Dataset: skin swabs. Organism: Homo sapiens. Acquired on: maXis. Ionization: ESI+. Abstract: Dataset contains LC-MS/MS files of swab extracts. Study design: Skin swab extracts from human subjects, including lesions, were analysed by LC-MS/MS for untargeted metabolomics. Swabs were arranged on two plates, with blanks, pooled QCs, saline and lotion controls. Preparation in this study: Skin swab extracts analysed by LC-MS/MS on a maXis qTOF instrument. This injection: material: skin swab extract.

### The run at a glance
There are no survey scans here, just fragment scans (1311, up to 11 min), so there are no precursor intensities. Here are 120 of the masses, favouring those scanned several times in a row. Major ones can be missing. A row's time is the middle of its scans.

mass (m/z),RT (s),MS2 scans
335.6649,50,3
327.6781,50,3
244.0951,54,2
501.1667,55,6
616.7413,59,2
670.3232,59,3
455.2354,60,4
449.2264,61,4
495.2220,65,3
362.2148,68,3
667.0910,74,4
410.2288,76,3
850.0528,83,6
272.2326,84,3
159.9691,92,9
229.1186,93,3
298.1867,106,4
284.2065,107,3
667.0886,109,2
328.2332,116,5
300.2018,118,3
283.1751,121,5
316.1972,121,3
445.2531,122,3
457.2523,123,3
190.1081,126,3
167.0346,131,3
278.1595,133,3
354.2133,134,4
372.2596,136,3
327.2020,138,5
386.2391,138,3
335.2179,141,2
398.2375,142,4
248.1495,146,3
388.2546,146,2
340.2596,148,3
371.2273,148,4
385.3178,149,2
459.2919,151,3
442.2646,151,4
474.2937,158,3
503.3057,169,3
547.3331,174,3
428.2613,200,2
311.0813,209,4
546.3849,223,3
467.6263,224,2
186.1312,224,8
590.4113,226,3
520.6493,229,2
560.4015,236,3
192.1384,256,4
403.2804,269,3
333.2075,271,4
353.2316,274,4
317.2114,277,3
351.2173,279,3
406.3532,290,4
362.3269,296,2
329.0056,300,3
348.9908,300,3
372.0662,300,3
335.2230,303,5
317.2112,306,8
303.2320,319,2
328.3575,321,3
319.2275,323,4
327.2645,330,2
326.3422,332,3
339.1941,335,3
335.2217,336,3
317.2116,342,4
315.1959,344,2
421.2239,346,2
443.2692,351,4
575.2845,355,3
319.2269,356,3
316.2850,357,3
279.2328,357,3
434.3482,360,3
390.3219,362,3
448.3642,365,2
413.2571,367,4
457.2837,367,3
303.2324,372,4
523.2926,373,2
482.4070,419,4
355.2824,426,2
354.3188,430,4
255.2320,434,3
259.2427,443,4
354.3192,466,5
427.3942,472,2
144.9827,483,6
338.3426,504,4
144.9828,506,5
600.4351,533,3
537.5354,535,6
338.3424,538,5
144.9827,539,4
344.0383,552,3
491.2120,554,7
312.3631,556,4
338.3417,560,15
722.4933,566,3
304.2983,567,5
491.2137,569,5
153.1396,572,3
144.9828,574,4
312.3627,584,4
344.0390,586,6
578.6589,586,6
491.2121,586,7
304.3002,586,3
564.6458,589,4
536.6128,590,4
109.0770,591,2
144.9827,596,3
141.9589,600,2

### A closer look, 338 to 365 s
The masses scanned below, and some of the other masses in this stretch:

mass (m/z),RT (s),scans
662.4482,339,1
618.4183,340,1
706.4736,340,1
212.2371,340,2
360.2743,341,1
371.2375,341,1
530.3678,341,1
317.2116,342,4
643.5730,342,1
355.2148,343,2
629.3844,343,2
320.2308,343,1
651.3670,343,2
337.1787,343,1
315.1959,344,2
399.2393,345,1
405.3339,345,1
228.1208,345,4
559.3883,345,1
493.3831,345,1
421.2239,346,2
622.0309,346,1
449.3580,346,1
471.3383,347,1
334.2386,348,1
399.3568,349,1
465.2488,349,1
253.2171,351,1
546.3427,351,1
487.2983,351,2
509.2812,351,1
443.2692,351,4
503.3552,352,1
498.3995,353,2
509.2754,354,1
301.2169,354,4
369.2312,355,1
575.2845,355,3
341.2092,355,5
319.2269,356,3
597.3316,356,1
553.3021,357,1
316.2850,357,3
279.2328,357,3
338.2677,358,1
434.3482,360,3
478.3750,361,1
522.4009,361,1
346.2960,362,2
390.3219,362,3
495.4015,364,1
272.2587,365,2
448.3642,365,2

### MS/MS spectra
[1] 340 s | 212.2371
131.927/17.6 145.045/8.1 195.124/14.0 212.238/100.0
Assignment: Best ion formula, uncertain: C14H30N+. Possibly formed in the source.

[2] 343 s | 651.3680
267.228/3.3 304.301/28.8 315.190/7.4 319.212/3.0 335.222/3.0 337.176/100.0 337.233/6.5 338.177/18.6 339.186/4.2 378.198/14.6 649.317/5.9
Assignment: The ion is C40H52NaO6+. This scan alone may not settle the call.
Peak formulas, by exact mass: m/z 315.190 C18H28NaO3+ | m/z 337.233 C18H34NaO4+

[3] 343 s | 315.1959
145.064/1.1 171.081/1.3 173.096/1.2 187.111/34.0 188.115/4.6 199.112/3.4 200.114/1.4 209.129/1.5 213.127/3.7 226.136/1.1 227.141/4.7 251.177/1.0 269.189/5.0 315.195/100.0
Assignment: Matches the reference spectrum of 1,4a-dimethyl-9-oxo-7-propan-2-yl-3,4,10,10a-tetrahydro-2H-phenanthrene-1-carboxylic acid. Formula C20H26O3, ion [M+H]+, structure c1(C(C)C)ccc2c(c1)C(=O)CC1C(C)(C(=O)O)CCCC21C. A positional isomer or stereoisomer could give the same spectrum.
Peak formulas, by exact mass: m/z 145.064 C10H9O+ | m/z 171.081 C12H11O+ | m/z 173.096 C12H13O+ | m/z 187.111 C13H15O+ | m/z 199.112 C14H15O+ | m/z 213.127 C15H17O+ | m/z 227.141 C16H19O+ | m/z 251.177 C19H23+ | m/z 269.189 C19H25O+ | m/z 315.195 C20H27O3+ (precursor)

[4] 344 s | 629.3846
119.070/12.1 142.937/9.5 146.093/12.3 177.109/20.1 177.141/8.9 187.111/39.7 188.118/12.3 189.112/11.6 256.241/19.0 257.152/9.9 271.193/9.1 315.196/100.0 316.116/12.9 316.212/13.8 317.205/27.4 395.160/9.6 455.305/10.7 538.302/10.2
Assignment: Appears at about the same time as scan 3, and the two masses fit one molecule, C20H26O3, as [M+H]+ there and [2M+H]+ here. That would make the ion C40H53O6+.
Peak formulas, by exact mass: m/z 119.070 C5H11O3+ | m/z 187.111 C13H15O+ | m/z 189.112 C9H17O4+ | m/z 257.152 C17H21O2+ | m/z 271.193 C15H27O4+ | m/z 315.196 C20H27O3+

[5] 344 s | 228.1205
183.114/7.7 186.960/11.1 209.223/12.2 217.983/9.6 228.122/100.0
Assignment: Best ion formula, uncertain: C9H19NNaO4+. This ion alone may not settle the call.

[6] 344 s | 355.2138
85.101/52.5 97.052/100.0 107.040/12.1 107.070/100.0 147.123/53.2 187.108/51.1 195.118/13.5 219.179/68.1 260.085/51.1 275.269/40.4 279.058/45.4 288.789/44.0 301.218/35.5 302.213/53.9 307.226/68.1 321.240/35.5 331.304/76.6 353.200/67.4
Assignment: Best ion formula, uncertain: C16H35O6S+. This scan alone may not settle the call.

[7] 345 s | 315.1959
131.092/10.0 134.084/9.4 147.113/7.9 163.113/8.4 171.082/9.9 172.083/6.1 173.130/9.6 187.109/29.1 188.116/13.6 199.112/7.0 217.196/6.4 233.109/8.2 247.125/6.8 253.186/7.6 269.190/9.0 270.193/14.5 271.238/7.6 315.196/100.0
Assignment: The ion is C20H27O3+.

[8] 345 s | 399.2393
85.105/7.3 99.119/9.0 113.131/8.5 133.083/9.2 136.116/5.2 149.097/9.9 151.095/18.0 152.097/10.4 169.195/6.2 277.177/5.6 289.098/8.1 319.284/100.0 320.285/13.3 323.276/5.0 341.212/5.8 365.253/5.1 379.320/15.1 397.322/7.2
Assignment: [M+H]+ of C18H38O7S; a weak lead is 2-[2-(2-dodecoxyethoxy)ethoxy]ethyl hydrogen sulfate, CCCCCCCCCCCCOCCOCCOCCOS(=O)(=O)O or something close to it. This scan alone may not settle the call.
Peak formulas, by exact mass: m/z 113.131 C8H17+ | m/z 149.097 C10H13O+ | m/z 151.095 C6H15O4+ | m/z 169.195 C12H25+ | m/z 277.177 C17H25O3+ | m/z 319.284 C18H39O4+ | m/z 365.253 C18H37O7+

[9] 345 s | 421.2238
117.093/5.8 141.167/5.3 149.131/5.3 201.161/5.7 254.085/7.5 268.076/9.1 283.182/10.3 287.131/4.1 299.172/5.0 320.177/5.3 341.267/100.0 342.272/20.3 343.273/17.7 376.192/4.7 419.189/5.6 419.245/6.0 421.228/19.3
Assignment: Elutes with scan 8, and together they fit one molecule, C18H38O7S, as [M+H]+ there and [M+Na]+ here. [M+Na]+ of C18H38O7S; a weak lead is 2-[2-(2-dodecoxyethoxy)ethoxy]ethyl hydrogen sulfate, CCCCCCCCCCCCOCCOCCOCCOS(=O)(=O)O or something close to it.
Peak formulas, by exact mass: m/z 287.131 C12H24NaO4S+ | m/z 341.267 C18H38NaO4+

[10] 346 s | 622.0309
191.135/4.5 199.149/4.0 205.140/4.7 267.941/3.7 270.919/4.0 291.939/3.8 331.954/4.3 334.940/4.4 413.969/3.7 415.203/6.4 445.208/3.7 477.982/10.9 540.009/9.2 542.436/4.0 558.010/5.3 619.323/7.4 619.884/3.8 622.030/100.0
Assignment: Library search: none. No formula scored well. Neutral losses: CH2O2 + H2O to 558.010.

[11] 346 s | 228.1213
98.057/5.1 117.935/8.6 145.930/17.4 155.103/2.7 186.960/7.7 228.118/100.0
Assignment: The ion is C9H19NNaO4+. This ion alone may not settle the call.

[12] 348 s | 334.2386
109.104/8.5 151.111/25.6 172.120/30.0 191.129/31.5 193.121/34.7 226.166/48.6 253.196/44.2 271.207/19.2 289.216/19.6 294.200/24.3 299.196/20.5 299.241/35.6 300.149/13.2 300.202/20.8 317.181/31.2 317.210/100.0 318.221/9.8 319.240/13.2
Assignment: Best ion formula, uncertain: C20H32NO3+.
Peak formulas, by exact mass: m/z 151.111 C10H15O+ | m/z 193.121 C12H17O2+ | m/z 253.196 C19H25+ | m/z 271.207 C19H27O+ | m/z 289.216 C19H29O2+ | m/z 317.210 C20H29O3+

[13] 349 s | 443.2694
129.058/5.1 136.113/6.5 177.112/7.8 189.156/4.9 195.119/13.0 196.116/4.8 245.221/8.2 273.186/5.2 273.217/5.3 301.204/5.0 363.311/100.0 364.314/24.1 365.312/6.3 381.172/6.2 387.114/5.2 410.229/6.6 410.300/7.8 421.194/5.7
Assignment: [M+H]+ of C20H42O8S; a weak lead is CCCCCCCCCCCCOCCOCCOCCOCCOS(=O)(=O)O or something close to it. This scan alone may not settle the call.
Peak formulas, by exact mass: m/z 177.112 C8H17O4+ | m/z 195.119 C12H19S+ | m/z 363.311 C20H43O5+

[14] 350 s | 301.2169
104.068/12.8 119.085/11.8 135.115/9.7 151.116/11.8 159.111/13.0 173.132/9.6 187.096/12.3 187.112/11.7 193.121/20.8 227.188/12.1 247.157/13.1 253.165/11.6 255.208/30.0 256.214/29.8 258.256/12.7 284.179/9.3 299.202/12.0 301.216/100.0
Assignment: Best ion formula, uncertain: C20H29O2+.

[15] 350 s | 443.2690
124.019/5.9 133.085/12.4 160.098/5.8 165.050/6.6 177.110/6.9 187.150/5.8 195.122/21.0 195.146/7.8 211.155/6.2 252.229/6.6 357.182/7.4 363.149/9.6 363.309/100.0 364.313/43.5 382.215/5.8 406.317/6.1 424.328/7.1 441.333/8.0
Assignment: [M+H]+ of C20H42O8S; a weak lead is CCCCCCCCCCCCOCCOCCOCCOCCOS(=O)(=O)O or something close to it. This scan alone may not settle the call.
Peak formulas, by exact mass: m/z 133.085 C6H13O3+ | m/z 177.110 C8H17O4+ | m/z 363.309 C20H43O5+

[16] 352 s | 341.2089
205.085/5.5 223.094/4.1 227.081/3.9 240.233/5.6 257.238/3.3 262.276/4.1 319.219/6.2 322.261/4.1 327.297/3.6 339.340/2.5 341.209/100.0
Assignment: Best ion formula, uncertain: C20H30NaO3+. This scan alone may not settle the call.

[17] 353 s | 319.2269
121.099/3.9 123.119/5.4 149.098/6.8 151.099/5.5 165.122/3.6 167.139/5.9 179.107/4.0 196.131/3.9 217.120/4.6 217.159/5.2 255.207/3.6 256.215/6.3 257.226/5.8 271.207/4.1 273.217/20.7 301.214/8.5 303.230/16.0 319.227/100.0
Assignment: Ion C20H31O3+, likely [M+H]+ of C20H30O3; structure open.

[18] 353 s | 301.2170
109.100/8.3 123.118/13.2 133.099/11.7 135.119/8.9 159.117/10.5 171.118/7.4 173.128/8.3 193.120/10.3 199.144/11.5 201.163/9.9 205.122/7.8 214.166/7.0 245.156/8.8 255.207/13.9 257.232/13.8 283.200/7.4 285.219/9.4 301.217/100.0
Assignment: The ion is C20H29O2+.

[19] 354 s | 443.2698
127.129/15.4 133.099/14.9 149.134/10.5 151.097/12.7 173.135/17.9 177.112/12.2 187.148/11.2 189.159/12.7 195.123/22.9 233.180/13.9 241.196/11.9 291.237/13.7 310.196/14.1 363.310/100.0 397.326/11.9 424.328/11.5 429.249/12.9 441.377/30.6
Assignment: [M+H]+ of C20H42O8S; a weak lead is CCCCCCCCCCCCOCCOCCOCCOCCOS(=O)(=O)O or something close to it. This scan alone may not settle the call.
Peak formulas, by exact mass: m/z 133.099 C10H13+ | m/z 151.097 C6H15O4+ | m/z 173.135 C10H21S+ | m/z 177.112 C8H17O4+ | m/z 187.148 C14H19+ | m/z 195.123 C8H19O5+ | m/z 291.237 C16H35O2S+ | m/z 363.310 C20H43O5+ | m/z 429.249 C19H41O8S+

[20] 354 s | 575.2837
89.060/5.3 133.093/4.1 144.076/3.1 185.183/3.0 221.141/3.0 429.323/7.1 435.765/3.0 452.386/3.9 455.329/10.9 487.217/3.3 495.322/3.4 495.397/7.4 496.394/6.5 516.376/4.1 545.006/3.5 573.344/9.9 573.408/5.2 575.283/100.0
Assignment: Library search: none. No formula scored well. By mass alone: 89.060 C4H9O2+. Possible markers: 89.060 (polyethylene glycol unit).

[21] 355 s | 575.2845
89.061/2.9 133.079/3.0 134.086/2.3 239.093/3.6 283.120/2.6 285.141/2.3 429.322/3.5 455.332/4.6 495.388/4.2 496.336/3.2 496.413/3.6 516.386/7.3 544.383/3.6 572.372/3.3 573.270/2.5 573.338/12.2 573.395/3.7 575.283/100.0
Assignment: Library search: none. No formula scored well. By mass alone: 89.061 C4H9O2+. Possible markers: 89.061 (polyethylene glycol unit).

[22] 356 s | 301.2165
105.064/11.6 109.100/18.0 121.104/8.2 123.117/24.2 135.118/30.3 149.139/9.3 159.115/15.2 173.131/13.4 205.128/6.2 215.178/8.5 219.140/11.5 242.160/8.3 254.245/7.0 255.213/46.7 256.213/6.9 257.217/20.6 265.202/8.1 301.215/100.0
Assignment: Ion C20H29O2+, likely [M+H]+ of C20H28O2; structure open.
Peak formulas, by exact mass: m/z 109.100 C8H13+ | m/z 123.117 C9H15+ | m/z 135.118 C10H15+ | m/z 159.115 C12H15+ | m/z 173.131 C13H17+ | m/z 215.178 C16H23+ | m/z 219.140 C14H19O2+ | m/z 255.213 C19H27+ | m/z 301.215 C20H29O2+ (precursor)

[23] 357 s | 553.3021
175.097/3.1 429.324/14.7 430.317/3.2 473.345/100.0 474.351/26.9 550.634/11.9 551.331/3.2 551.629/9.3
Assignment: [M+Na]+ of C24H50O10S; a weak lead is CCCCCCCCCCCCOCCOCCOCCOCCOCCOCCOS(=O)(=O)O or something close to it. This scan alone may not settle the call.
Peak formulas, by exact mass: m/z 473.345 C24H50NaO7+

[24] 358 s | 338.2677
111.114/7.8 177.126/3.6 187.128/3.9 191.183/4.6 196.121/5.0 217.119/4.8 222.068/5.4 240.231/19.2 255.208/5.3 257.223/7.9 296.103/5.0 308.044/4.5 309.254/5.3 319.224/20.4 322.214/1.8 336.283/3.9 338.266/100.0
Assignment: Best ion formula, uncertain: C18H37NNaO3+. This ion alone may not settle the call.

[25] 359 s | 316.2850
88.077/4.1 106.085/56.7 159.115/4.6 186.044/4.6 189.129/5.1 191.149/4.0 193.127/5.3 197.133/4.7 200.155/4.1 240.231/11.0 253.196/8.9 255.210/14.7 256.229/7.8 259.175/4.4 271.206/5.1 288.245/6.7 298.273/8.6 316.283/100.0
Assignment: Best ion formula, uncertain: C18H38NO3+.
Structure candidates for C18H37NO3 [M+H]+, most likely first: N,N-bis(2-hydroxyethyl)tetradecanamide, CCCCCCCCCCCCCC(=O)N(CCO)CCO, p=21% | N-[2-(2-hydroxyethoxy)ethyl]tetradecanamide, CCCCCCCCCCCCCC(=O)NCCOCCO, p=6% | N-(2,3-dihydroxypropyl)-N-methyltetradecanamide, CCCCCCCCCCCCCC(=O)N(C)CC(O)CO, p=5% | something else, p=68%
Peak formulas, by exact mass: m/z 88.077 C4H10NO+ | m/z 106.085 C4H12NO2+ | m/z 159.115 C12H15+ | m/z 240.231 C15H30NO+ | m/z 256.229 C15H30NO2+ | m/z 298.273 C18H36NO2+ | m/z 316.283 C18H38NO3+ (precursor)

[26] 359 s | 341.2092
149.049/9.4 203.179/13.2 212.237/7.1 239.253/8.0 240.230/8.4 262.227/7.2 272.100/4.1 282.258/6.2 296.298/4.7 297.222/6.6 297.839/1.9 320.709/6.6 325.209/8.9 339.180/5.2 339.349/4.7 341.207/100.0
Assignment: Comes out with scan 17, and the two masses fit one molecule, C20H30O3, as [M+H]+ there and [M+Na]+ here. The ion is then C20H30NaO3+.

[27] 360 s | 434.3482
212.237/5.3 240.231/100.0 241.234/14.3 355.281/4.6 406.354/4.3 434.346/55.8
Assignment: Best ion formula, uncertain: C23H48NO6+.
Structure candidates for C23H47NO6 [M+H]+, most likely first: CCCCCCCCCCCCN(C=O)CCOCCOCCOCCOCCO (in silico), p=20% | something else, p=80%
Peak formulas, by exact mass: m/z 212.237 C14H30N+ | m/z 240.231 C15H30NO+ | m/z 355.281 C21H39O4+ | m/z 406.354 C22H48NO5+ | m/z 434.346 C23H48NO6+ (precursor)

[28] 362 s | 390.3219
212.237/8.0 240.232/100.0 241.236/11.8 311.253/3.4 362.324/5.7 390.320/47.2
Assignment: Ion C21H44NO5+, likely [M+H]+ of C21H43NO5; structure open.
Structure candidates for C21H43NO5 [M+H]+, most likely first: CCCCCCCCCCCCN(C=O)CCOCCOCCOCCO (in silico), p=23% | something else, p=77%
Peak formulas, by exact mass: m/z 212.237 C14H30N+ | m/z 240.232 C15H30NO+ | m/z 362.324 C20H44NO4+ | m/z 390.320 C21H44NO5+ (precursor)

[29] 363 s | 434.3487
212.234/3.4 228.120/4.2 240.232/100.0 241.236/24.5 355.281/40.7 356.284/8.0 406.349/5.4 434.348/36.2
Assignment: Ion C23H48NO6+, likely [M+H]+ of C23H47NO6; structure open.
Structure candidates for C23H47NO6 [M+H]+, most likely first: CCCCCCCCCCCCN(C=O)CCOCCOCCOCCOCCO (in silico), p=23% | something else, p=77%
Peak formulas, by exact mass: m/z 240.232 C15H30NO+ | m/z 355.281 C21H39O4+ | m/z 406.349 C22H48NO5+ | m/z 434.348 C23H48NO6+ (precursor)

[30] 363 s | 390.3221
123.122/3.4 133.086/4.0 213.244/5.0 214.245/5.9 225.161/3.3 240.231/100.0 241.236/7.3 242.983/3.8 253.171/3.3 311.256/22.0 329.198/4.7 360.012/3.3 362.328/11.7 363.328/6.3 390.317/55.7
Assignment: Ion C21H44NO5+, likely [M+H]+ of C21H43NO5; structure open.
Structure candidates for C21H43NO5 [M+H]+, most likely first: CCCCCCCCCCCCN(C=O)CCOCCOCCOCCO (in silico), p=23% | something else, p=77%
Peak formulas, by exact mass: m/z 240.231 C15H30NO+ | m/z 311.256 C19H35O3+ | m/z 362.328 C20H44NO4+ | m/z 390.317 C21H44NO5+ (precursor)

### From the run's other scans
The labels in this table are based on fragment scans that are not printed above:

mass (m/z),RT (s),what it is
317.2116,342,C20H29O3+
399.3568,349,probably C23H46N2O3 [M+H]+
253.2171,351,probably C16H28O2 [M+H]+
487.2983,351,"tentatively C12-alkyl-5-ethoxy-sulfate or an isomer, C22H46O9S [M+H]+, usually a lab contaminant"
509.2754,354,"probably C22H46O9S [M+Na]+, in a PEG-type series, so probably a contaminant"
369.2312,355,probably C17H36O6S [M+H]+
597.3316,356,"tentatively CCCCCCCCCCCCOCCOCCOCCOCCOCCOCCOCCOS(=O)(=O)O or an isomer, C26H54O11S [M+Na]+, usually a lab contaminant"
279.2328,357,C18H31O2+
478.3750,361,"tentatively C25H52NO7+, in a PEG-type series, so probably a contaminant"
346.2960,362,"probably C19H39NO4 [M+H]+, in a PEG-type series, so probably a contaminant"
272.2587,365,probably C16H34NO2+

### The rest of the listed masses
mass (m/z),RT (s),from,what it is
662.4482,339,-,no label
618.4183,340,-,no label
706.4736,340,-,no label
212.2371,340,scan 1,tentatively C14H30N+
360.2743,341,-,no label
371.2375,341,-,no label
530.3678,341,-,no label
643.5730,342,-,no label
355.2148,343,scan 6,tentatively C16H35O6S+
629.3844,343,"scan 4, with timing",probably [2M+H]+ of the molecule that gives 315.1959 (C20H26O3)
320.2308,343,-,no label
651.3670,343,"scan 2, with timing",probably [2M+Na]+ of the molecule that gives 315.1959 (C20H26O3)
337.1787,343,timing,probably [M+Na]+ of the molecule that gives 315.1959 (C20H26O3)
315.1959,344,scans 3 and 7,"putatively 1,4a-dimethyl-9-oxo-7-propan-2-yl-3,4,10,10a-tetrahydro-2H-phenanthrene-1-carboxylic acid, C20H26O3 [M+H]+"
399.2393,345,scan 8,"tentatively 2-[2-(2-dodecoxyethoxy)ethoxy]ethyl hydrogen sulfate or an isomer, C18H38O7S [M+H]+, usually a lab contaminant"
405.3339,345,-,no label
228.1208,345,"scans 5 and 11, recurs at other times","tentatively C9H19NNaO4+ (perhaps background, or a peak's tail)"
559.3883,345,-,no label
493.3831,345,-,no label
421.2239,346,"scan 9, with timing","probably [M+Na]+ of the molecule that gives 399.2393 (C18H38O7S), usually a lab contaminant"
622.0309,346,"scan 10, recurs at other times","no label (perhaps background, or a peak's tail)"
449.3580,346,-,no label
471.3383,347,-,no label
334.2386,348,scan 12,tentatively C20H32NO3+
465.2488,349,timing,"probably [M+Na]+ of the molecule that gives 443.2692 (tentatively CCCCCCCCCCCCOCCOCCOCCOCCOS(=O)(=O)O or an isomer), usually a lab contaminant"
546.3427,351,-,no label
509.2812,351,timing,"probably [M+Na]+ of the molecule that gives 487.2983 (tentatively C12-alkyl-5-ethoxy-sulfate or an isomer), usually a lab contaminant"
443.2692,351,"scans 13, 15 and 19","tentatively CCCCCCCCCCCCOCCOCCOCCOCCOS(=O)(=O)O or an isomer, C20H42O8S [M+H]+, usually a lab contaminant"
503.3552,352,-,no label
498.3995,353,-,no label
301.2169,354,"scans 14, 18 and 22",probably C20H28O2 [M+H]+
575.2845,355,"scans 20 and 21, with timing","probably [M+2Na-H]+ of the molecule that gives 553.3021 (tentatively CCCCCCCCCCCCOCCOCCOCCOCCOCCOCCOS(=O)(=O)O or an isomer), usually a lab contaminant"
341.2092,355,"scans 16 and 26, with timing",probably [M+Na]+ of the molecule that gives 319.2269 (C20H30O3)
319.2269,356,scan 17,probably C20H30O3 [M+H]+
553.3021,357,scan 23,"tentatively CCCCCCCCCCCCOCCOCCOCCOCCOCCOCCOS(=O)(=O)O or an isomer, C24H50O10S [M+Na]+, usually a lab contaminant"
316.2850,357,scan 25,tentatively C18H38NO3+
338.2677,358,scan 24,tentatively C18H37NNaO3+
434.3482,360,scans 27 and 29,"probably C23H47NO6 [M+H]+, in a PEG-type series, so probably a contaminant"
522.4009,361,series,"likely an ethoxylated polymer, one of a series 44.026 Da apart in neutral mass"
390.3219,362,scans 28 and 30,"probably C21H43NO5 [M+H]+, in a PEG-type series, so probably a contaminant"
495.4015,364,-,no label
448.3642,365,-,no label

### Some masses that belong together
- At 344 s, 4 masses probably come from one molecule, putatively 1,4a-dimethyl-9-oxo-7-propan-2-yl-3,4,10,10a-tetrahydro-2H-phenanthrene-1-carboxylic acid (C20H26O3): 315.1959 [M+H]+, 337.1787 [M+Na]+, 629.3844 [2M+H]+ and 651.3670 [2M+Na]+.
- At 345 s, 2 masses probably come from one molecule, tentatively 2-[2-(2-dodecoxyethoxy)ethoxy]ethyl hydrogen sulfate or an isomer (C18H38O7S), usually a lab contaminant: 399.2393 [M+H]+ and 421.2239 [M+Na]+.
- At 351 s, 2 masses probably come from one molecule, tentatively C12-alkyl-5-ethoxy-sulfate or an isomer (C22H46O9S), usually a lab contaminant: 487.2983 [M+H]+ and 509.2812 [M+Na]+.
- At 351 s, 2 masses probably come from one molecule, tentatively CCCCCCCCCCCCOCCOCCOCCOCCOS(=O)(=O)O or an isomer (C20H42O8S), usually a lab contaminant: 443.2692 [M+H]+ and 465.2488 [M+Na]+.
- At 356 s, 2 masses probably come from one molecule, C20H30O3: 319.2269 [M+H]+ and 341.2092 [M+Na]+.
- At 357 s, 2 masses probably come from one molecule, tentatively CCCCCCCCCCCCOCCOCCOCCOCCOCCOCCOS(=O)(=O)O or an isomer (C24H50O10S), usually a lab contaminant: 553.3021 [M+Na]+ and 575.2845 [M+2Na-H]+.